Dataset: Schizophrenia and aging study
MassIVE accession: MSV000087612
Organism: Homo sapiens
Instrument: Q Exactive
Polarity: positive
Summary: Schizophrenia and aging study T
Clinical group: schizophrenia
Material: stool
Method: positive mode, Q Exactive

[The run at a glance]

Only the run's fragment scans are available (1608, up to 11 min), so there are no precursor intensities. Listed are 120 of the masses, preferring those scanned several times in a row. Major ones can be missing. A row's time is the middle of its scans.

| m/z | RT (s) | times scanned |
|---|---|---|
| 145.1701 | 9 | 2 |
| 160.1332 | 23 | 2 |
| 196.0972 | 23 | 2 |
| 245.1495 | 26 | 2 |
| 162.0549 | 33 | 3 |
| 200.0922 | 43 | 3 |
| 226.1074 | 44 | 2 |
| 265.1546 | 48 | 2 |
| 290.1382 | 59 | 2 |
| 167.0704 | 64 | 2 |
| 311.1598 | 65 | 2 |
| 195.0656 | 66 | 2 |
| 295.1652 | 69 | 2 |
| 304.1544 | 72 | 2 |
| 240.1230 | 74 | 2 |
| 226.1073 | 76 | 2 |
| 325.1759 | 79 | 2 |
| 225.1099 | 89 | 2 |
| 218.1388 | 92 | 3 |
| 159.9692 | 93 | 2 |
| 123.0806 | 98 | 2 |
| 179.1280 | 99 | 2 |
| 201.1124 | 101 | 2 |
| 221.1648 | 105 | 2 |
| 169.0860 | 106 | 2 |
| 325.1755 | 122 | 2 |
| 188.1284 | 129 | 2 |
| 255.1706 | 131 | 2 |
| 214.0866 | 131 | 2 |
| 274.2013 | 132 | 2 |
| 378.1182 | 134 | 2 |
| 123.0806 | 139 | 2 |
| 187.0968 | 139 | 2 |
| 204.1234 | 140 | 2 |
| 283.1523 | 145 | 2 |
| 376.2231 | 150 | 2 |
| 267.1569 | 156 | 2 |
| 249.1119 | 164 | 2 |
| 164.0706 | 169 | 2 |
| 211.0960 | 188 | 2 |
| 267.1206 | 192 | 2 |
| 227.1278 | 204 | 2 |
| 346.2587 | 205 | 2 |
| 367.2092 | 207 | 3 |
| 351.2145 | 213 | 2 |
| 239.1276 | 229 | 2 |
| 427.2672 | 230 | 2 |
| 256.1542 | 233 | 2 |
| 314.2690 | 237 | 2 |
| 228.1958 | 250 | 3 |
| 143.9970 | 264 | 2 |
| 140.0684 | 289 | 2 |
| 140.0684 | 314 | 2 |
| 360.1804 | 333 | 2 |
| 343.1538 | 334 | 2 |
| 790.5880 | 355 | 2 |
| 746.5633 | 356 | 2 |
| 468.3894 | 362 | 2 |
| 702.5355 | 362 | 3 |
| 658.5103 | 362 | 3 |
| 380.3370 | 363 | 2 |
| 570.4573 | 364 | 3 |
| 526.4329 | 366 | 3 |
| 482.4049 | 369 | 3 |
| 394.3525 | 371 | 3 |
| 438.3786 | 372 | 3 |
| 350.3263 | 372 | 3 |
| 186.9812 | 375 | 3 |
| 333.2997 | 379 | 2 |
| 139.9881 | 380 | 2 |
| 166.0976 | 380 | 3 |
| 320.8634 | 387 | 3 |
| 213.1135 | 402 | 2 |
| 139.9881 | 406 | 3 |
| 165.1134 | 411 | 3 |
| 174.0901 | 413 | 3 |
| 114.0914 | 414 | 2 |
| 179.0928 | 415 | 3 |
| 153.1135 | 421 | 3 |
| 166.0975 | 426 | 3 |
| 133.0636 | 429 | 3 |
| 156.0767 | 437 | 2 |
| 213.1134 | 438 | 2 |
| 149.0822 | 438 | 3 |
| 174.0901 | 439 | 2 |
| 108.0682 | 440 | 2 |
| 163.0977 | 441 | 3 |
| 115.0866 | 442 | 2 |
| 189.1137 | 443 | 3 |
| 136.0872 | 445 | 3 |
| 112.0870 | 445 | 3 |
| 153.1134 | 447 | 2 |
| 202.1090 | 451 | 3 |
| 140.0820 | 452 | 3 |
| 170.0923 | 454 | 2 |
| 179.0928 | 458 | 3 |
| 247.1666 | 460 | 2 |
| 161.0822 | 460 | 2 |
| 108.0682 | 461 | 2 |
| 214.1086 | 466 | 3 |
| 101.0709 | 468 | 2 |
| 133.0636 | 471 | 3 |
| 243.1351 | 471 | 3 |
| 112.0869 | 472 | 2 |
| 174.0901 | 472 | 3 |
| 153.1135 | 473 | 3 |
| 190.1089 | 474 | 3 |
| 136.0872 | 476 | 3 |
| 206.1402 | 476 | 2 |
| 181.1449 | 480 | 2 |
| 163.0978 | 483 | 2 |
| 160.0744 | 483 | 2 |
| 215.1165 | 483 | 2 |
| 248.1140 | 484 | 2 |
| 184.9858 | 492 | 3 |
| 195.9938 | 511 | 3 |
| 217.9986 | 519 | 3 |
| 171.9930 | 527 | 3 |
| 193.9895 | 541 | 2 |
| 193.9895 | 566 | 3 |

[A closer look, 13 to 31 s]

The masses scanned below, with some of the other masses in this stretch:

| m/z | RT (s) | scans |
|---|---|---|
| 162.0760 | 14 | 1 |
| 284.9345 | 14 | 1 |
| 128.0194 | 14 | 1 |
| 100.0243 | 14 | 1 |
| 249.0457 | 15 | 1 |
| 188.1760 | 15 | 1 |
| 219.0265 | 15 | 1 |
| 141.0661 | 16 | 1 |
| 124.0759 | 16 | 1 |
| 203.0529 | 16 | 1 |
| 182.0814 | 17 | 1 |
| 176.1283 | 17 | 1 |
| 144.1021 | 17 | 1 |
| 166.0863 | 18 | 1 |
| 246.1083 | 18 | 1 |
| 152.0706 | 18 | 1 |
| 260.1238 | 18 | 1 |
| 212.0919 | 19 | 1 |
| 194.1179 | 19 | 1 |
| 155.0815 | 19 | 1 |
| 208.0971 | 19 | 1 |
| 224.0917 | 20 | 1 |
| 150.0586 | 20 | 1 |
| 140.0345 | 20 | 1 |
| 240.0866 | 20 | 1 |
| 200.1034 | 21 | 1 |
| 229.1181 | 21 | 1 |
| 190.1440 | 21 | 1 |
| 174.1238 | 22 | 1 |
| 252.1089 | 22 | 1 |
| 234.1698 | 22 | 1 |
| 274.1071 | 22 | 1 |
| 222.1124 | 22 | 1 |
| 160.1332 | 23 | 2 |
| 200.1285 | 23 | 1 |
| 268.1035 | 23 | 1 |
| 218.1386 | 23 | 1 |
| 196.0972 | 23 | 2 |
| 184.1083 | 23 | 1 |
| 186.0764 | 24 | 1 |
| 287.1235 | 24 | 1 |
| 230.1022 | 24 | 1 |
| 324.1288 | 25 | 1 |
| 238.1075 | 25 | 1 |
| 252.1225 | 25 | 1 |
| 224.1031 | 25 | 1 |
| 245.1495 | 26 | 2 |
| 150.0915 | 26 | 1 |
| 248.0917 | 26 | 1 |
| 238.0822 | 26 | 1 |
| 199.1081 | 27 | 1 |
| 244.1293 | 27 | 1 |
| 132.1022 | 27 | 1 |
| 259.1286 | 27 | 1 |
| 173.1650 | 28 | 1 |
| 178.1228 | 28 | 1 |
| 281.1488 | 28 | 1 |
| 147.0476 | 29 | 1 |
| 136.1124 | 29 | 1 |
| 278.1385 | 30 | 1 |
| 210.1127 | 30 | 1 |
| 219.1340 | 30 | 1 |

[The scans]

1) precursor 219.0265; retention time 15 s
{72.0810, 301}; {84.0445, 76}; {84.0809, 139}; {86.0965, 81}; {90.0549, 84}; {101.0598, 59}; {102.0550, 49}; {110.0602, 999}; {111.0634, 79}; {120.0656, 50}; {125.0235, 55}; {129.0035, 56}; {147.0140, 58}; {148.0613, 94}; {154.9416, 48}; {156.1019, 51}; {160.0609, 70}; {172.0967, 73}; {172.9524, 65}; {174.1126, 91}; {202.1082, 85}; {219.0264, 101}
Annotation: Low-mass fragments fit 125.0235 C6H5O3+, 90.0549 C3H8NO2+, 84.0445 C4H6NO+. No confident formula. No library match.

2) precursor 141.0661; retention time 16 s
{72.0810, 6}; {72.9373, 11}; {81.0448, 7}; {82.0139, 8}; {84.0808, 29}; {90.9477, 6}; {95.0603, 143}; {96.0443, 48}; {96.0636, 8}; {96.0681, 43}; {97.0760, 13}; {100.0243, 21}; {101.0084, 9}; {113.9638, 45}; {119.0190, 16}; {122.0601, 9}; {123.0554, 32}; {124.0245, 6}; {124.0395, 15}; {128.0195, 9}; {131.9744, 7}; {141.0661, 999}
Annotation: Ion C6H9N2O2+, likely [M+H]+ of C6H8N2O2; structure open. Confidence 0.77.
Annotated peaks:
  141.0661 precursor
  124.0395 C6H6NO2+ (loss of NH3)
  123.0554 C6H7N2O+ (loss of H2O)
  97.0760 C5H9N2+ (loss of CO2)
  96.0443 C5H6NO+ (loss of CH3NO)
  95.0603 C5H7N2+ (loss of CH2O2)
  81.0448 C4H5N2+ (loss of C2H4O2)

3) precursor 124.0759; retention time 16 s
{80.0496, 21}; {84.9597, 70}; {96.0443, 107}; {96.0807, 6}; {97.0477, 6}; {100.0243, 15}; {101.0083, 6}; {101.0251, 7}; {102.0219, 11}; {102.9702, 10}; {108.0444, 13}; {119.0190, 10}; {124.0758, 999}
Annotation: Ion C7H10NO+, likely [M+H]+ of C7H9NO; structure open. Confidence 0.89.
Annotated peaks:
  124.0758 precursor
  108.0444 C6H6NO+ (loss of CH4)
  96.0807 C6H10N+ (loss of CO)
  96.0443 C5H6NO+ (loss of C2H4)
  80.0496 C5H6N+ (loss of C2H4O)

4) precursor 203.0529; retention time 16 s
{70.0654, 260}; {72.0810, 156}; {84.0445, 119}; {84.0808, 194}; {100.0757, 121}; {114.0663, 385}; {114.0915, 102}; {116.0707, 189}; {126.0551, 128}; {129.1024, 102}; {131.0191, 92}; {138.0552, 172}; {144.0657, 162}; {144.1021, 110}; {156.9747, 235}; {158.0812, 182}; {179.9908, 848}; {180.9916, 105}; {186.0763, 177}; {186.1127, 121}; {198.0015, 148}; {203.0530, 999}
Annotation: Low-mass fragments fit 138.0552 C7H8NO2+, 126.0551 C6H8NO2+, 84.0445 C4H6NO+. No confident formula. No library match.

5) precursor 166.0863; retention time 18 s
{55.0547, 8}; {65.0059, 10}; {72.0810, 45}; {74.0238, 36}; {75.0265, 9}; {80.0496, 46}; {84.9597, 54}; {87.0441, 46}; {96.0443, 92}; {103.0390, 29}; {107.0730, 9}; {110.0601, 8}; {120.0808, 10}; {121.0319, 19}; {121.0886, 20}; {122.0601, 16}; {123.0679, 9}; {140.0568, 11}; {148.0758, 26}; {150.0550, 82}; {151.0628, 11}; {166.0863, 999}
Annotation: Ion C9H12NO2+, likely [M+H]+ of C9H11NO2; structure open. Confidence 0.74.
Structure candidates for C9H11NO2 [M+H]+, most likely first:
  0.17 4-(Dimethylamino)benzoic acid, CN(C)c1ccc(C(=O)O)cc1
  0.83 other
Annotated peaks:
  166.0863 precursor
  151.0628 C8H9NO2+•
  150.0550 C8H8NO2+ (loss of CH4)
  148.0758 C9H10NO+ (loss of H2O)
  122.0601 C7H8NO+ (loss of C2H4O)
  121.0886 C8H11N+•
  120.0808 C8H10N+ (loss of CH2O2)
  110.0601 C6H8NO+ (loss of C3H4O)
  96.0443 C5H6NO+ (loss of C4H6O)
  87.0441 C4H7O2+ (loss of C5H5N)
  80.0496 C5H6N+ (loss of C4H6O2)
  74.0238 C2H4NO2+ (loss of C7H8)
  55.0547 C4H7+ (loss of C5H5NO2)

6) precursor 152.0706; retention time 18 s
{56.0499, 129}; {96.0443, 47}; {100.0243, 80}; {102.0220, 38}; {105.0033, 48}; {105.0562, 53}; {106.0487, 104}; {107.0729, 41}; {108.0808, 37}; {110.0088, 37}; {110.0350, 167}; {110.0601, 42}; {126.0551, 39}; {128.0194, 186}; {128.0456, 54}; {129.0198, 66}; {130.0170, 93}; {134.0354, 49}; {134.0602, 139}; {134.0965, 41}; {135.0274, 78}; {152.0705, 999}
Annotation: The ion is C8H10NO2+.

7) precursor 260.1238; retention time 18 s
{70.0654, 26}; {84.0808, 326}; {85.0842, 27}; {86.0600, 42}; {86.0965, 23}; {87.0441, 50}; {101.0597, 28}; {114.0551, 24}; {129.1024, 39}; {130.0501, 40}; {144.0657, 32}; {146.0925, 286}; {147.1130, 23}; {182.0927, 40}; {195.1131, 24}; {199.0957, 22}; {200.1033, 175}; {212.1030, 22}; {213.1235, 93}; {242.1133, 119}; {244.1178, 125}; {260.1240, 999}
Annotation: Best ion formula, uncertain: C10H18N3O5+. Confidence 0.59.
Annotated peaks:
  260.1240 precursor
  242.1133 C10H16N3O4+ (loss of H2O)
  212.1030 C9H14N3O3+ (loss of CH4O2)
  200.1033 C8H14N3O3+ (loss of C2H4O2)
  182.0927 C8H12N3O2+ (loss of C2H6O3)
  147.1130 C6H15N2O2+ (loss of C4H3NO3)
  146.0925 C5H12N3O2+ (loss of C5H6O3)
  144.0657 C6H10NO3+ (loss of C4H8N2O2)
  130.0501 C5H8NO3+ (loss of C5H10N2O2)
  129.1024 C6H13N2O+ (loss of C4H5NO4)
  114.0551 C5H8NO2+ (loss of C5H10N2O3)
  101.0597 C5H9O2+ (loss of C5H9N3O3)
  87.0441 C4H7O2+ (loss of C6H11N3O3)
  86.0965 C5H12N+ (loss of C5H6N2O5)
  86.0600 C4H8NO+ (loss of C6H10N2O4)
  84.0808 C5H10N+ (loss of C5H8N2O5)
  70.0654 C4H8N+ (loss of C6H10N2O5)

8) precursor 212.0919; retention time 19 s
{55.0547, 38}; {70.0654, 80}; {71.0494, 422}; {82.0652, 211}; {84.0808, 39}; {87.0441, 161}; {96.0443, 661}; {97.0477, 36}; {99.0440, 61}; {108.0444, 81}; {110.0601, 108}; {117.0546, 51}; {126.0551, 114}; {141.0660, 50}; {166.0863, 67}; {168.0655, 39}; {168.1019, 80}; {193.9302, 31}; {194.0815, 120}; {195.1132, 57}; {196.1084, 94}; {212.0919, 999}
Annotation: The ion is C10H14NO4+. Confidence 0.98.
Annotated peaks:
  212.0919 precursor
  194.0815 C10H12NO3+ (loss of H2O)
  168.1019 C9H14NO2+ (loss of CO2)
  168.0655 C8H10NO3+ (loss of C2H4O)
  166.0863 C9H12NO2+ (loss of CH2O2)
  126.0551 C6H8NO2+ (loss of C4H6O2)
  117.0546 C5H9O3+ (loss of C5H5NO)
  110.0601 C6H8NO+ (loss of C4H6O3)
  108.0444 C6H6NO+ (loss of C4H8O3)
  99.0440 C5H7O2+ (loss of C5H7NO2)
  96.0443 C5H6NO+ (loss of C5H8O3)
  87.0441 C4H7O2+ (loss of C6H7NO2)
  84.0808 C5H10N+ (loss of C5H4O4)
  82.0652 C5H8N+ (loss of C5H6O4)
  71.0494 C4H7O+ (loss of C6H7NO3)
  70.0654 C4H8N+ (loss of C6H6O4)
  55.0547 C4H7+ (loss of C6H7NO4)

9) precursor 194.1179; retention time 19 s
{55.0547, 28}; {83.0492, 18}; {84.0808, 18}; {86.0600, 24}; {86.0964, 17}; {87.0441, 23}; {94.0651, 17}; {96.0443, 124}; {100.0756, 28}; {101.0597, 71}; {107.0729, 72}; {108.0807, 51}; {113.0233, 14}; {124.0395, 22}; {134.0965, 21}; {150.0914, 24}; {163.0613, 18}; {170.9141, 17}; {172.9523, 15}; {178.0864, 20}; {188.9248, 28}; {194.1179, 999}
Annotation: The ion is C11H16NO2+. Confidence 0.93.
Annotated peaks:
  194.1179 precursor
  178.0864 C10H12NO2+ (loss of CH4)
  150.0914 C9H12NO+ (loss of C2H4O)
  134.0965 C9H12N+ (loss of C2H4O2)
  124.0395 C6H6NO2+ (loss of C5H10)
  108.0807 C7H10N+ (loss of C4H6O2)
  107.0729 C7H9N+•
  101.0597 C5H9O2+ (loss of C6H7N)
  100.0756 C5H10NO+ (loss of C6H6O)
  96.0443 C5H6NO+ (loss of C6H10O)
  94.0651 C6H8N+ (loss of C5H8O2)
  87.0441 C4H7O2+ (loss of C7H9N)
  86.0964 C5H12N+ (loss of C6H4O2)
  86.0600 C4H8NO+ (loss of C7H8O)
  84.0808 C5H10N+ (loss of C6H6O2)
  83.0492 C5H7O+ (loss of C6H9NO)
  55.0547 C4H7+ (loss of C7H9NO2)

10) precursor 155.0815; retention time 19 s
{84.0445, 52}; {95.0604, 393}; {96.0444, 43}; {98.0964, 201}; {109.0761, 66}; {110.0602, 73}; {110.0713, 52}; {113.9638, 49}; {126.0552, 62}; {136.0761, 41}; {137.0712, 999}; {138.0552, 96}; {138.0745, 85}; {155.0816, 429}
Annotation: Ion C7H11N2O2+, likely [M+H]+ of C7H10N2O2; structure open. Confidence 0.94.
Structure candidates for C7H10N2O2 [M+H]+, most likely first:
  0.13 3-(1-methylimidazol-4-yl)propanoic acid, Cn1cnc(CCC(=O)O)c1
  0.87 other
Annotated peaks:
  155.0816 precursor
  138.0552 C7H8NO2+ (loss of NH3)
  137.0712 C7H9N2O+ (loss of H2O)
  126.0552 C6H8NO2+ (loss of CH3N)
  110.0602 C6H8NO+ (loss of CH3NO)
  109.0761 C6H9N2+ (loss of CH2O2)
  96.0444 C5H6NO+ (loss of C2H5NO)
  95.0604 C5H7N2+ (loss of C2H4O2)
  84.0445 C4H6NO+ (loss of C3H5NO)

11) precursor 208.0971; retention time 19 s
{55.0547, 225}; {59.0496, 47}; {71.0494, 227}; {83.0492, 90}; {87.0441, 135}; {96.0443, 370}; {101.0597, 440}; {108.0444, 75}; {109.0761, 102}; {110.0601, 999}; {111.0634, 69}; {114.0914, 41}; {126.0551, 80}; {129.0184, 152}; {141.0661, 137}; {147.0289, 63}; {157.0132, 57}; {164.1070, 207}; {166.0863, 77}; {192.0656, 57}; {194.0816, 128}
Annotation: The ion is C11H14NO3+. Confidence 0.93.
Annotated peaks:
  194.0816 C10H12NO3+ (loss of CH2)
  192.0656 C10H10NO3+ (loss of CH4)
  166.0863 C9H12NO2+ (loss of C2H2O)
  164.1070 C10H14NO+ (loss of CO2)
  126.0551 C6H8NO2+ (loss of C5H6O)
  110.0601 C6H8NO+ (loss of C5H6O2)
  108.0444 C6H6NO+ (loss of C5H8O2)
  101.0597 C5H9O2+ (loss of C6H5NO)
  96.0443 C5H6NO+ (loss of C6H8O2)
  87.0441 C4H7O2+ (loss of C7H7NO)
  83.0492 C5H7O+ (loss of C6H7NO2)
  71.0494 C4H7O+ (loss of C7H7NO2)
  59.0496 C3H7O+ (loss of C8H7NO2)
  55.0547 C4H7+ (loss of C7H7NO3)

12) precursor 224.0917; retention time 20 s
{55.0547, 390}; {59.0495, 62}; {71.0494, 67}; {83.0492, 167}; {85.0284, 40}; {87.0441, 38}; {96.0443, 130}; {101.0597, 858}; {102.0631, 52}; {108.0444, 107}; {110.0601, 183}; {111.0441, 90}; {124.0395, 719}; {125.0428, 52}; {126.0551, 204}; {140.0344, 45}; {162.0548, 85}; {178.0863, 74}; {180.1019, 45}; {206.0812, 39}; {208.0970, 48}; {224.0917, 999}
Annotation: Ion C11H14NO4+, likely [M]+ of C11H14NO4; structure open. Confidence 0.79.
Structure candidates for C11H14NO4 [M]+, most likely first:
  0.16 O=C(O)CCCC[n+]1cccc(C(=O)O)c1 (in silico)
  0.84 other
Annotated peaks:
  224.0917 precursor
  206.0812 C11H12NO3+ (loss of H2O)
  180.1019 C10H14NO2+ (loss of CO2)
  178.0863 C10H12NO2+ (loss of CH2O2)
  162.0548 C9H8NO2+ (loss of C2H6O2)
  140.0344 C6H6NO3+ (loss of C5H8O)
  126.0551 C6H8NO2+ (loss of C5H6O2)
  124.0395 C6H6NO2+ (loss of C5H8O2)
  111.0441 C6H7O2+ (loss of C5H7NO2)
  110.0601 C6H8NO+ (loss of C5H6O3)
  108.0444 C6H6NO+ (loss of C5H8O3)
  101.0597 C5H9O2+ (loss of C6H5NO2)
  96.0443 C5H6NO+ (loss of C6H8O3)
  87.0441 C4H7O2+ (loss of C7H7NO2)
  85.0284 C4H5O2+ (loss of C7H9NO2)
  83.0492 C5H7O+ (loss of C6H7NO3)
  71.0494 C4H7O+ (loss of C7H7NO3)
  59.0495 C3H7O+ (loss of C8H7NO3)
  55.0547 C4H7+ (loss of C7H7NO4)

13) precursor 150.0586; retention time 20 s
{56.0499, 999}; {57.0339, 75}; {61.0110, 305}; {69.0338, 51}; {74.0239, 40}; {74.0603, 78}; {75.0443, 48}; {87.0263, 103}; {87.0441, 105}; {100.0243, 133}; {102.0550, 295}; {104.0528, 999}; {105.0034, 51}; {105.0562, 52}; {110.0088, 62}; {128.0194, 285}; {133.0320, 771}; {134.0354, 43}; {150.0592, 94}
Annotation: C5H11NO2S, seen as [M+H]+. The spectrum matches Methionine, CSCCC(N)C(=O)O (MSI level 2). Belongs to Organic acids and derivatives / Carboxylic acids and derivatives.
Annotated peaks:
  150.0592 precursor
  133.0320 C5H9O2S+ (loss of NH3)
  104.0528 C4H10NS+ (loss of CH2O2)
  102.0550 C4H8NO2+ (loss of CH4S)
  87.0263 C4H7S+ (loss of CH5NO2)
  74.0603 C3H8NO+ (loss of C2H4OS)
  74.0239 C2H4NO2+ (loss of C3H8S)
  61.0110 C2H5S+ (loss of C3H7NO2)
  56.0499 C3H6N+ (loss of C2H6O2S)

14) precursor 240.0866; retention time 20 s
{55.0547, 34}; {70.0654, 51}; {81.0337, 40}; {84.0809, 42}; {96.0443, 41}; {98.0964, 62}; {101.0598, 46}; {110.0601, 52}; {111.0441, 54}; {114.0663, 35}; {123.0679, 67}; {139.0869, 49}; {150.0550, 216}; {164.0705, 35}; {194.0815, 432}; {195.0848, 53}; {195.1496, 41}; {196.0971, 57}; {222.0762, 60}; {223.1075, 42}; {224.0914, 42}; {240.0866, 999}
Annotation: The ion is C11H14NO5+. Confidence 0.99.
Annotated peaks:
  240.0866 precursor
  222.0762 C11H12NO4+ (loss of H2O)
  196.0971 C10H14NO3+ (loss of CO2)
  194.0815 C10H12NO3+ (loss of CH2O2)
  164.0705 C9H10NO2+ (loss of C2H4O3)
  150.0550 C8H8NO2+ (loss of C3H6O3)
  123.0679 C7H9NO+•
  111.0441 C6H7O2+ (loss of C5H7NO3)
  110.0601 C6H8NO+ (loss of C5H6O4)
  101.0598 C5H9O2+ (loss of C6H5NO3)
  96.0443 C5H6NO+ (loss of C6H8O4)
  84.0809 C5H10N+ (loss of C6H4O5)
  81.0337 C5H5O+ (loss of C6H9NO4)
  70.0654 C4H8N+ (loss of C7H6O5)
  55.0547 C4H7+ (loss of C7H7NO5)

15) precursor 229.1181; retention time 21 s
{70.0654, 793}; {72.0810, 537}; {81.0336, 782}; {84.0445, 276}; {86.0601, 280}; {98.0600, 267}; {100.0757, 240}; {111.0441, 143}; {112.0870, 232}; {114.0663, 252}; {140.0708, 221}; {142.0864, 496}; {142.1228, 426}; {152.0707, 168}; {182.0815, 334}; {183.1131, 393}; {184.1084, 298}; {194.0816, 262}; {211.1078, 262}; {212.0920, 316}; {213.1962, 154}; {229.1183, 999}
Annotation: The ion is C10H17N2O4+. Confidence 0.99. Class: Carboxylic acids and derivatives.
Annotated peaks:
  229.1183 precursor
  212.0920 C10H14NO4+ (loss of NH3)
  211.1078 C10H15N2O3+ (loss of H2O)
  194.0816 C10H12NO3+ (loss of H2O + NH3)
  183.1131 C9H15N2O2+ (loss of CH2O2)
  182.0815 C9H12NO3+ (loss of CH5NO)
  152.0707 C8H10NO2+ (loss of C2H7NO2)
  142.1228 C8H16NO+ (loss of C2HNO3)
  142.0864 C7H12NO2+ (loss of C3H5NO2)
  140.0708 C7H10NO2+ (loss of C3H7NO2)
  111.0441 C6H7O2+ (loss of C4H10N2O2)
  100.0757 C5H10NO+ (loss of C5H7NO3)
  98.0600 C5H8NO+ (loss of C5H9NO3)
  86.0601 C4H8NO+ (loss of C6H9NO3)
  84.0445 C4H6NO+ (loss of C6H11NO3)
  81.0336 C5H5O+ (loss of C5H12N2O3)
  72.0810 C4H10N+ (loss of C6H7NO4)
  70.0654 C4H8N+ (loss of C6H9NO4)

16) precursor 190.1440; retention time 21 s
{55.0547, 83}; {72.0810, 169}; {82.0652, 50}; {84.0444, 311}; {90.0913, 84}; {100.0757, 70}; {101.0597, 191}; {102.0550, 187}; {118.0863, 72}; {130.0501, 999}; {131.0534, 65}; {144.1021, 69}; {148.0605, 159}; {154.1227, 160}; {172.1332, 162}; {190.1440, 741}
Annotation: Ion C9H20NO3+, likely [M+H]+ of C9H19NO3; structure open. Confidence 0.87.
Annotated peaks:
  190.1440 precursor
  172.1332 C9H18NO2+ (loss of H2O)
  154.1227 C9H16NO+ (loss of 2 H2O)
  144.1021 C7H14NO2+ (loss of C2H6O)
  118.0863 C5H12NO2+ (loss of C4H8O)
  102.0550 C4H8NO2+ (loss of C5H12O)
  101.0597 C5H9O2+ (loss of C4H11NO)
  100.0757 C5H10NO+ (loss of C4H10O2)
  90.0913 C4H12NO+ (loss of C5H8O2)
  84.0444 C4H6NO+
  82.0652 C5H8N+
  72.0810 C4H10N+ (loss of C5H10O3)
  55.0547 C4H7+ (loss of C5H13NO3)

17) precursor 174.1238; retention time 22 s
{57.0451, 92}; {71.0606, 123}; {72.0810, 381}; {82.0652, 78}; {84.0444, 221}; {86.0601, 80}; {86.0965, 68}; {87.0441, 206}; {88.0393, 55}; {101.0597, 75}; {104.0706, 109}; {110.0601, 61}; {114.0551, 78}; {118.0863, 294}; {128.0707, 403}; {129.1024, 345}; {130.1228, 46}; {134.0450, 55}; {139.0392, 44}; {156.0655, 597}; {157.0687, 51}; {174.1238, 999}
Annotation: Ion C7H16N3O2+, likely [M+H]+ of C7H15N3O2; structure open. Confidence 0.78. Class: Carboxylic acids and derivatives.
Structure candidates for C7H15N3O2 [M+H]+, most likely first:
  0.05 CN=C(N)NC(C(=O)O)C(C)C (in silico)
  0.04 CN=C(NC)NCCCC(=O)O (in silico)
  0.04 NIO, CC(=N)NCCCC(N)C(=O)O
  0.87 other
Annotated peaks:
  174.1238 precursor
  129.1024 C6H13N2O+ (loss of CH3NO)
  128.0707 C6H10NO2+ (loss of CH6N2)
  118.0863 C5H12NO2+ (loss of C2H4N2)
  114.0551 C5H8NO2+ (loss of C2H8N2)
  110.0601 C6H8NO+
  104.0706 C4H10NO2+ (loss of C3H6N2)
  101.0597 C5H9O2+ (loss of C2H7N3)
  88.0393 C3H6NO2+ (loss of C4H10N2)
  87.0441 C4H7O2+ (loss of C3H9N3)
  86.0965 C5H12N+ (loss of C2H4N2O2)
  86.0601 C4H8NO+ (loss of C3H8N2O)
  84.0444 C4H6NO+ (loss of C3H10N2O)
  82.0652 C5H8N+ (loss of C2H8N2O2)
  72.0810 C4H10N+ (loss of C3H6N2O2)
  71.0606 C3H7N2+ (loss of C4H9NO2)
  57.0451 C2H5N2+ (loss of C5H11NO2)

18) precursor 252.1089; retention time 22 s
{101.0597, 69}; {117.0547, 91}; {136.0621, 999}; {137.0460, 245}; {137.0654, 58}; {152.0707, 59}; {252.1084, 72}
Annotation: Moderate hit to Deoxyadenosine, c1(N)ncnc2c1ncn2C1CC(O)C(CO)O1; C10H13N5O3 as [M+H]+. The formula is firmer than the structure. Alternative with the same formula: cordycepin (Nc1ncnc2c1ncn2C1OC(CO)CC1O). Class: Nucleosides, nucleotides, and analogues / Purine nucleosides.
Annotated peaks:
  252.1084 precursor
  136.0621 C5H6N5+ (loss of C5H8O3)
  117.0547 C5H9O3+ (loss of C5H5N5)

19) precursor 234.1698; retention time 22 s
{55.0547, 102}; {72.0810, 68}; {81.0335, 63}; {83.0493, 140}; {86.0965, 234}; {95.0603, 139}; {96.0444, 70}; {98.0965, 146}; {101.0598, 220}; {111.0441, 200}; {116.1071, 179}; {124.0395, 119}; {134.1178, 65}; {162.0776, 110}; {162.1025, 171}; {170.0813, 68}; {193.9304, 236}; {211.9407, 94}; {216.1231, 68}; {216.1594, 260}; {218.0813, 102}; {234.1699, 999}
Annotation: Ion C11H24NO4+, likely [M+H]+ of C11H23NO4; structure open. Confidence 0.79.
Annotated peaks:
  234.1699 precursor
  216.1594 C11H22NO3+ (loss of H2O)
  134.1178 C6H16NO2+ (loss of C5H8O2)
  116.1071 C6H14NO+ (loss of C5H10O3)
  111.0441 C6H7O2+
  101.0598 C5H9O2+ (loss of C6H15NO2)
  98.0965 C6H12N+ (loss of C5H12O4)
  96.0444 C5H6NO+
  86.0965 C5H12N+ (loss of C6H12O4)
  83.0493 C5H7O+
  81.0335 C5H5O+
  72.0810 C4H10N+ (loss of C7H14O4)
  55.0547 C4H7+ (loss of C7H17NO4)

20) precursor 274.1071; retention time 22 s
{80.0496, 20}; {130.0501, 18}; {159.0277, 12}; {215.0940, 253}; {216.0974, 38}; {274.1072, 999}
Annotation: Best ion formula, uncertain: C15H16NO4+. This scan alone may not settle the call. Confidence 0.69.
Annotated peaks:
  274.1072 precursor
  215.0940 C13H13NO2+•
  130.0501 C5H8NO3+ (loss of C10H8O)
  80.0496 C5H6N+ (loss of C10H10O4)

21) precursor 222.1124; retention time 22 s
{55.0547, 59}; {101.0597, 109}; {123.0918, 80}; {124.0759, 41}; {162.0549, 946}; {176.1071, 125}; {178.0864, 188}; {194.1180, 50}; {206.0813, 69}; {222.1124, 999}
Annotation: The ion is C12H16NO3+. Confidence 0.99.
Annotated peaks:
  222.1124 precursor
  206.0813 C11H12NO3+ (loss of CH4)
  194.1180 C11H16NO2+ (loss of CO)
  178.0864 C10H12NO2+ (loss of C2H4O)
  176.1071 C11H14NO+ (loss of CH2O2)
  162.0549 C9H8NO2+ (loss of C3H8O)
  124.0759 C7H10NO+ (loss of C5H6O2)
  101.0597 C5H9O2+ (loss of C7H7NO)
  55.0547 C4H7+ (loss of C8H9NO3)

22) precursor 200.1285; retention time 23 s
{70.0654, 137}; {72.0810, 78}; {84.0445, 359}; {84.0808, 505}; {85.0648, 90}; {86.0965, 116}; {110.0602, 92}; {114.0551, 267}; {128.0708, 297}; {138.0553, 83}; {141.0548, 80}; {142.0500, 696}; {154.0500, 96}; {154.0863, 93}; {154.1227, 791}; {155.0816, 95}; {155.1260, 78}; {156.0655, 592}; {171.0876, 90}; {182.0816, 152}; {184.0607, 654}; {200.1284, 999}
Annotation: The ion is C10H18NO3+. Confidence 0.99.
Annotated peaks:
  200.1284 precursor
  156.0655 C7H10NO3+ (loss of C3H8)
  154.1227 C9H16NO+ (loss of CH2O2)
  154.0863 C8H12NO2+ (loss of C2H6O)
  142.0500 C6H8NO3+ (loss of C4H10)
  141.0548 C7H9O3+ (loss of C3H9N)
  138.0553 C7H8NO2+
  128.0708 C6H10NO2+ (loss of C4H8O)
  114.0551 C5H8NO2+ (loss of C5H10O)
  110.0602 C6H8NO+ (loss of C4H10O2)
  86.0965 C5H12N+ (loss of C5H6O3)
  85.0648 C5H9O+ (loss of C5H9NO2)
  84.0808 C5H10N+ (loss of C5H8O3)
  84.0445 C4H6NO+ (loss of C6H12O2)
  72.0810 C4H10N+ (loss of C6H8O3)
  70.0654 C4H8N+ (loss of C6H10O3)

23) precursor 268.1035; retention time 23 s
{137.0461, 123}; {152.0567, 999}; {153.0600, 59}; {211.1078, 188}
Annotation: Ion C10H14N5O4+, likely [M+H]+ of C10H13N5O4; structure open. Confidence 0.97. Class: Purine nucleosides.
Structure candidates for C10H13N5O4 [M+H]+, most likely first:
  0.22 2'-Deoxyguanosine, N=c1nc(O)c2ncn(C3CC(O)C(CO)O3)c2[nH]1
  0.06 O=c1[nH]c(NC2CC(O)C(CO)O2)nc2nc[nH]c12
  0.72 other
Annotated peaks:
  152.0567 C5H6N5O+ (loss of C5H8O3)
  137.0461 C5H5N4O+ (loss of C5H9NO3)

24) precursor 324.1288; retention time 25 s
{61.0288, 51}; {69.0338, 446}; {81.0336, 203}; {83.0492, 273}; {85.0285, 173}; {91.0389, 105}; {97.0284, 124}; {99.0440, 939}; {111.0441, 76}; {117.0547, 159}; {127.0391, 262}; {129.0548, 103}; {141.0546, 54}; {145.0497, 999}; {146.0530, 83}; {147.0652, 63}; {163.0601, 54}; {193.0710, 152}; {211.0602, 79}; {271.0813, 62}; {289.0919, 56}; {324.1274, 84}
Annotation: Ion C12H22NO9+, likely [M+NH4]+ of C12H18O9; structure open. Confidence 0.81.
Annotated peaks:
  324.1274 precursor
  289.0919 C12H17O8+ (loss of H2O + NH3)
  271.0813 C12H15O7+ (loss of 2 H2O + NH3)
  211.0602 C10H11O5+
  193.0710 C7H13O6+ (loss of C5H9NO3)
  163.0601 C6H11O5+ (loss of C6H11NO4)
  147.0652 C6H11O4+ (loss of C6H11NO5)
  145.0497 C6H9O4+ (loss of C6H13NO5)
  141.0546 C7H9O3+ (loss of C5H13NO6)
  129.0548 C6H9O3+ (loss of C6H13NO6)
  127.0391 C6H7O3+ (loss of C6H15NO6)
  117.0547 C5H9O3+
  111.0441 C6H7O2+
  99.0440 C5H7O2+
  97.0284 C5H5O2+
  91.0389 C3H7O3+
  85.0285 C4H5O2+
  83.0492 C5H7O+
  81.0336 C5H5O+
  69.0338 C4H5O+
  61.0288 C2H5O2+

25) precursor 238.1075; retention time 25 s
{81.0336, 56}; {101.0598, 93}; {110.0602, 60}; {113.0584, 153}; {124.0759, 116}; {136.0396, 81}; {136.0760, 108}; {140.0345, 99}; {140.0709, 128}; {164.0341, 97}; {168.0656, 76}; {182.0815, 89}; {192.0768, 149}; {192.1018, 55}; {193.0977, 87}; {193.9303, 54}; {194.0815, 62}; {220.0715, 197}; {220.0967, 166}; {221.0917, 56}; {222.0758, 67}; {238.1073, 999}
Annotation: Best ion formula, uncertain: C12H16NO4+. Confidence 0.80.
Annotated peaks:
  238.1073 precursor
  222.0758 C11H12NO4+ (loss of CH4)
  220.0967 C12H14NO3+ (loss of H2O)
  194.0815 C10H12NO3+ (loss of C2H4O)
  192.1018 C11H14NO2+ (loss of CH2O2)
  182.0815 C9H12NO3+ (loss of C3H4O)
  168.0656 C8H10NO3+ (loss of C4H6O)
  164.0341 C8H6NO3+ (loss of C4H10O)
  140.0709 C7H10NO2+ (loss of C5H6O2)
  140.0345 C6H6NO3+ (loss of C6H10O)
  136.0760 C8H10NO+ (loss of C4H6O3)
  136.0396 C7H6NO2+ (loss of C5H10O2)
  124.0759 C7H10NO+ (loss of C5H6O3)
  110.0602 C6H8NO+ (loss of C6H8O3)
  101.0598 C5H9O2+ (loss of C7H7NO2)
  81.0336 C5H5O+ (loss of C7H11NO3)

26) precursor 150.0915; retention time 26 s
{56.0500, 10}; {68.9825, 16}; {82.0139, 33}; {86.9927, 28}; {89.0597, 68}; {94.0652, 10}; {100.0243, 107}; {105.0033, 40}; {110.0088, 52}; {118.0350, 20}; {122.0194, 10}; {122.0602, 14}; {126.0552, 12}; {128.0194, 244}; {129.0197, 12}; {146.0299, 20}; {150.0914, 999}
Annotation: Best ion formula, uncertain: C9H12NO+. This scan alone may not settle the call.

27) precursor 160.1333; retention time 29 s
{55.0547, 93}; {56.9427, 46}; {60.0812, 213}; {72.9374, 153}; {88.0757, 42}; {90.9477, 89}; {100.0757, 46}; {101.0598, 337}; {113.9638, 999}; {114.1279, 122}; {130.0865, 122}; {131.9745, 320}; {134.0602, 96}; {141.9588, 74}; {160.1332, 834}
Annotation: The ion is C8H18NO2+.

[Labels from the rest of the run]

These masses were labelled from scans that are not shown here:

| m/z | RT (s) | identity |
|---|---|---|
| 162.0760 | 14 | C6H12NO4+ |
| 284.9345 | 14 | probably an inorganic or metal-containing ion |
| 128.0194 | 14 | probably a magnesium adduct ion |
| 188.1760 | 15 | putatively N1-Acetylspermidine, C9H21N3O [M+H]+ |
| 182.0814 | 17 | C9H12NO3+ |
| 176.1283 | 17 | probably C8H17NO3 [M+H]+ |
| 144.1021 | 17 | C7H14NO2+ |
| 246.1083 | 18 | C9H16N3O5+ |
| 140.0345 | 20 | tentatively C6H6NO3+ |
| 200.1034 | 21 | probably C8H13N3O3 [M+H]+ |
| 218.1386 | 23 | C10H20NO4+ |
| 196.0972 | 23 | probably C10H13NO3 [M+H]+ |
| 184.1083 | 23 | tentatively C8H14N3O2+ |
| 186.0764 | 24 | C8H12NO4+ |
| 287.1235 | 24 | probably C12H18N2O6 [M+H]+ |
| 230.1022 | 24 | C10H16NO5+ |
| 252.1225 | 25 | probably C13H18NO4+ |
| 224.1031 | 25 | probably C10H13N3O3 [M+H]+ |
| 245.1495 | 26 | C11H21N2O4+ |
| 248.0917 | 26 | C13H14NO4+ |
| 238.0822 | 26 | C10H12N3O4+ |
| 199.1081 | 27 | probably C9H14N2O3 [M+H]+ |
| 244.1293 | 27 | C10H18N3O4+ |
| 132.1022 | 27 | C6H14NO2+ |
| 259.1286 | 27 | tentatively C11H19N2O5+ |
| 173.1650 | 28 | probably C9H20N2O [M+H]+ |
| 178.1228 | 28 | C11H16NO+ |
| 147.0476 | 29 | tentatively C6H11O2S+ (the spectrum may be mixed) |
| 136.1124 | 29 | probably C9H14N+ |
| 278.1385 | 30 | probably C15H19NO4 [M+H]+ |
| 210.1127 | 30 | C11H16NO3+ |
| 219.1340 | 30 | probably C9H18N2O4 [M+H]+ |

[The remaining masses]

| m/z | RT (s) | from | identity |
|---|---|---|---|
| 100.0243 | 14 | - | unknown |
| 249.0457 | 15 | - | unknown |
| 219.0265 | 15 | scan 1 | unknown |
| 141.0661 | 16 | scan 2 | probably C6H8N2O2 [M+H]+ |
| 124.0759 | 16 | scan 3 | probably C7H9NO [M+H]+ |
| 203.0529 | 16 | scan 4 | unknown |
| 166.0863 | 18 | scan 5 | probably C9H11NO2 [M+H]+ |
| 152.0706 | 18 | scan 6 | probably C8H10NO2+ |
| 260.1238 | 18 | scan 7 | tentatively C10H18N3O5+ |
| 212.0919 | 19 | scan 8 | C10H14NO4+ |
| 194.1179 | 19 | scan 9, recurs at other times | C11H16NO2+ (perhaps background, or a peak's tail) |
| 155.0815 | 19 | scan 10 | probably C7H10N2O2 [M+H]+ |
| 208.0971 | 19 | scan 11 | C11H14NO3+ |
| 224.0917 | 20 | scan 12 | probably C11H14NO4 [M]+ |
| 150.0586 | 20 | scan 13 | putatively Methionine, C5H11NO2S [M+H]+ |
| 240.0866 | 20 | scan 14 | C11H14NO5+ |
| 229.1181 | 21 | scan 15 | C10H17N2O4+ |
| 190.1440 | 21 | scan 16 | probably C9H19NO3 [M+H]+ |
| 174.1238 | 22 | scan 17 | probably C7H15N3O2 [M+H]+ |
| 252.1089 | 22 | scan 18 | tentatively Deoxyadenosine or an isomer, C10H13N5O3 [M+H]+ |
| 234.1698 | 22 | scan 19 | probably C11H23NO4 [M+H]+ |
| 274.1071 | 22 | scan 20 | tentatively C15H16NO4+ |
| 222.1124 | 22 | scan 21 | C12H16NO3+ |
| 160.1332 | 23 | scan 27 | probably C8H18NO2+ |
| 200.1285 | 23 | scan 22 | C10H18NO3+ |
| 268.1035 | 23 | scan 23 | probably C10H13N5O4 [M+H]+ |
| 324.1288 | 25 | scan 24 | probably C12H18O9 [M+NH4]+ |
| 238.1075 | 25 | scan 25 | tentatively C12H16NO4+ |
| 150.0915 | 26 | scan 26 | tentatively C9H12NO+ |
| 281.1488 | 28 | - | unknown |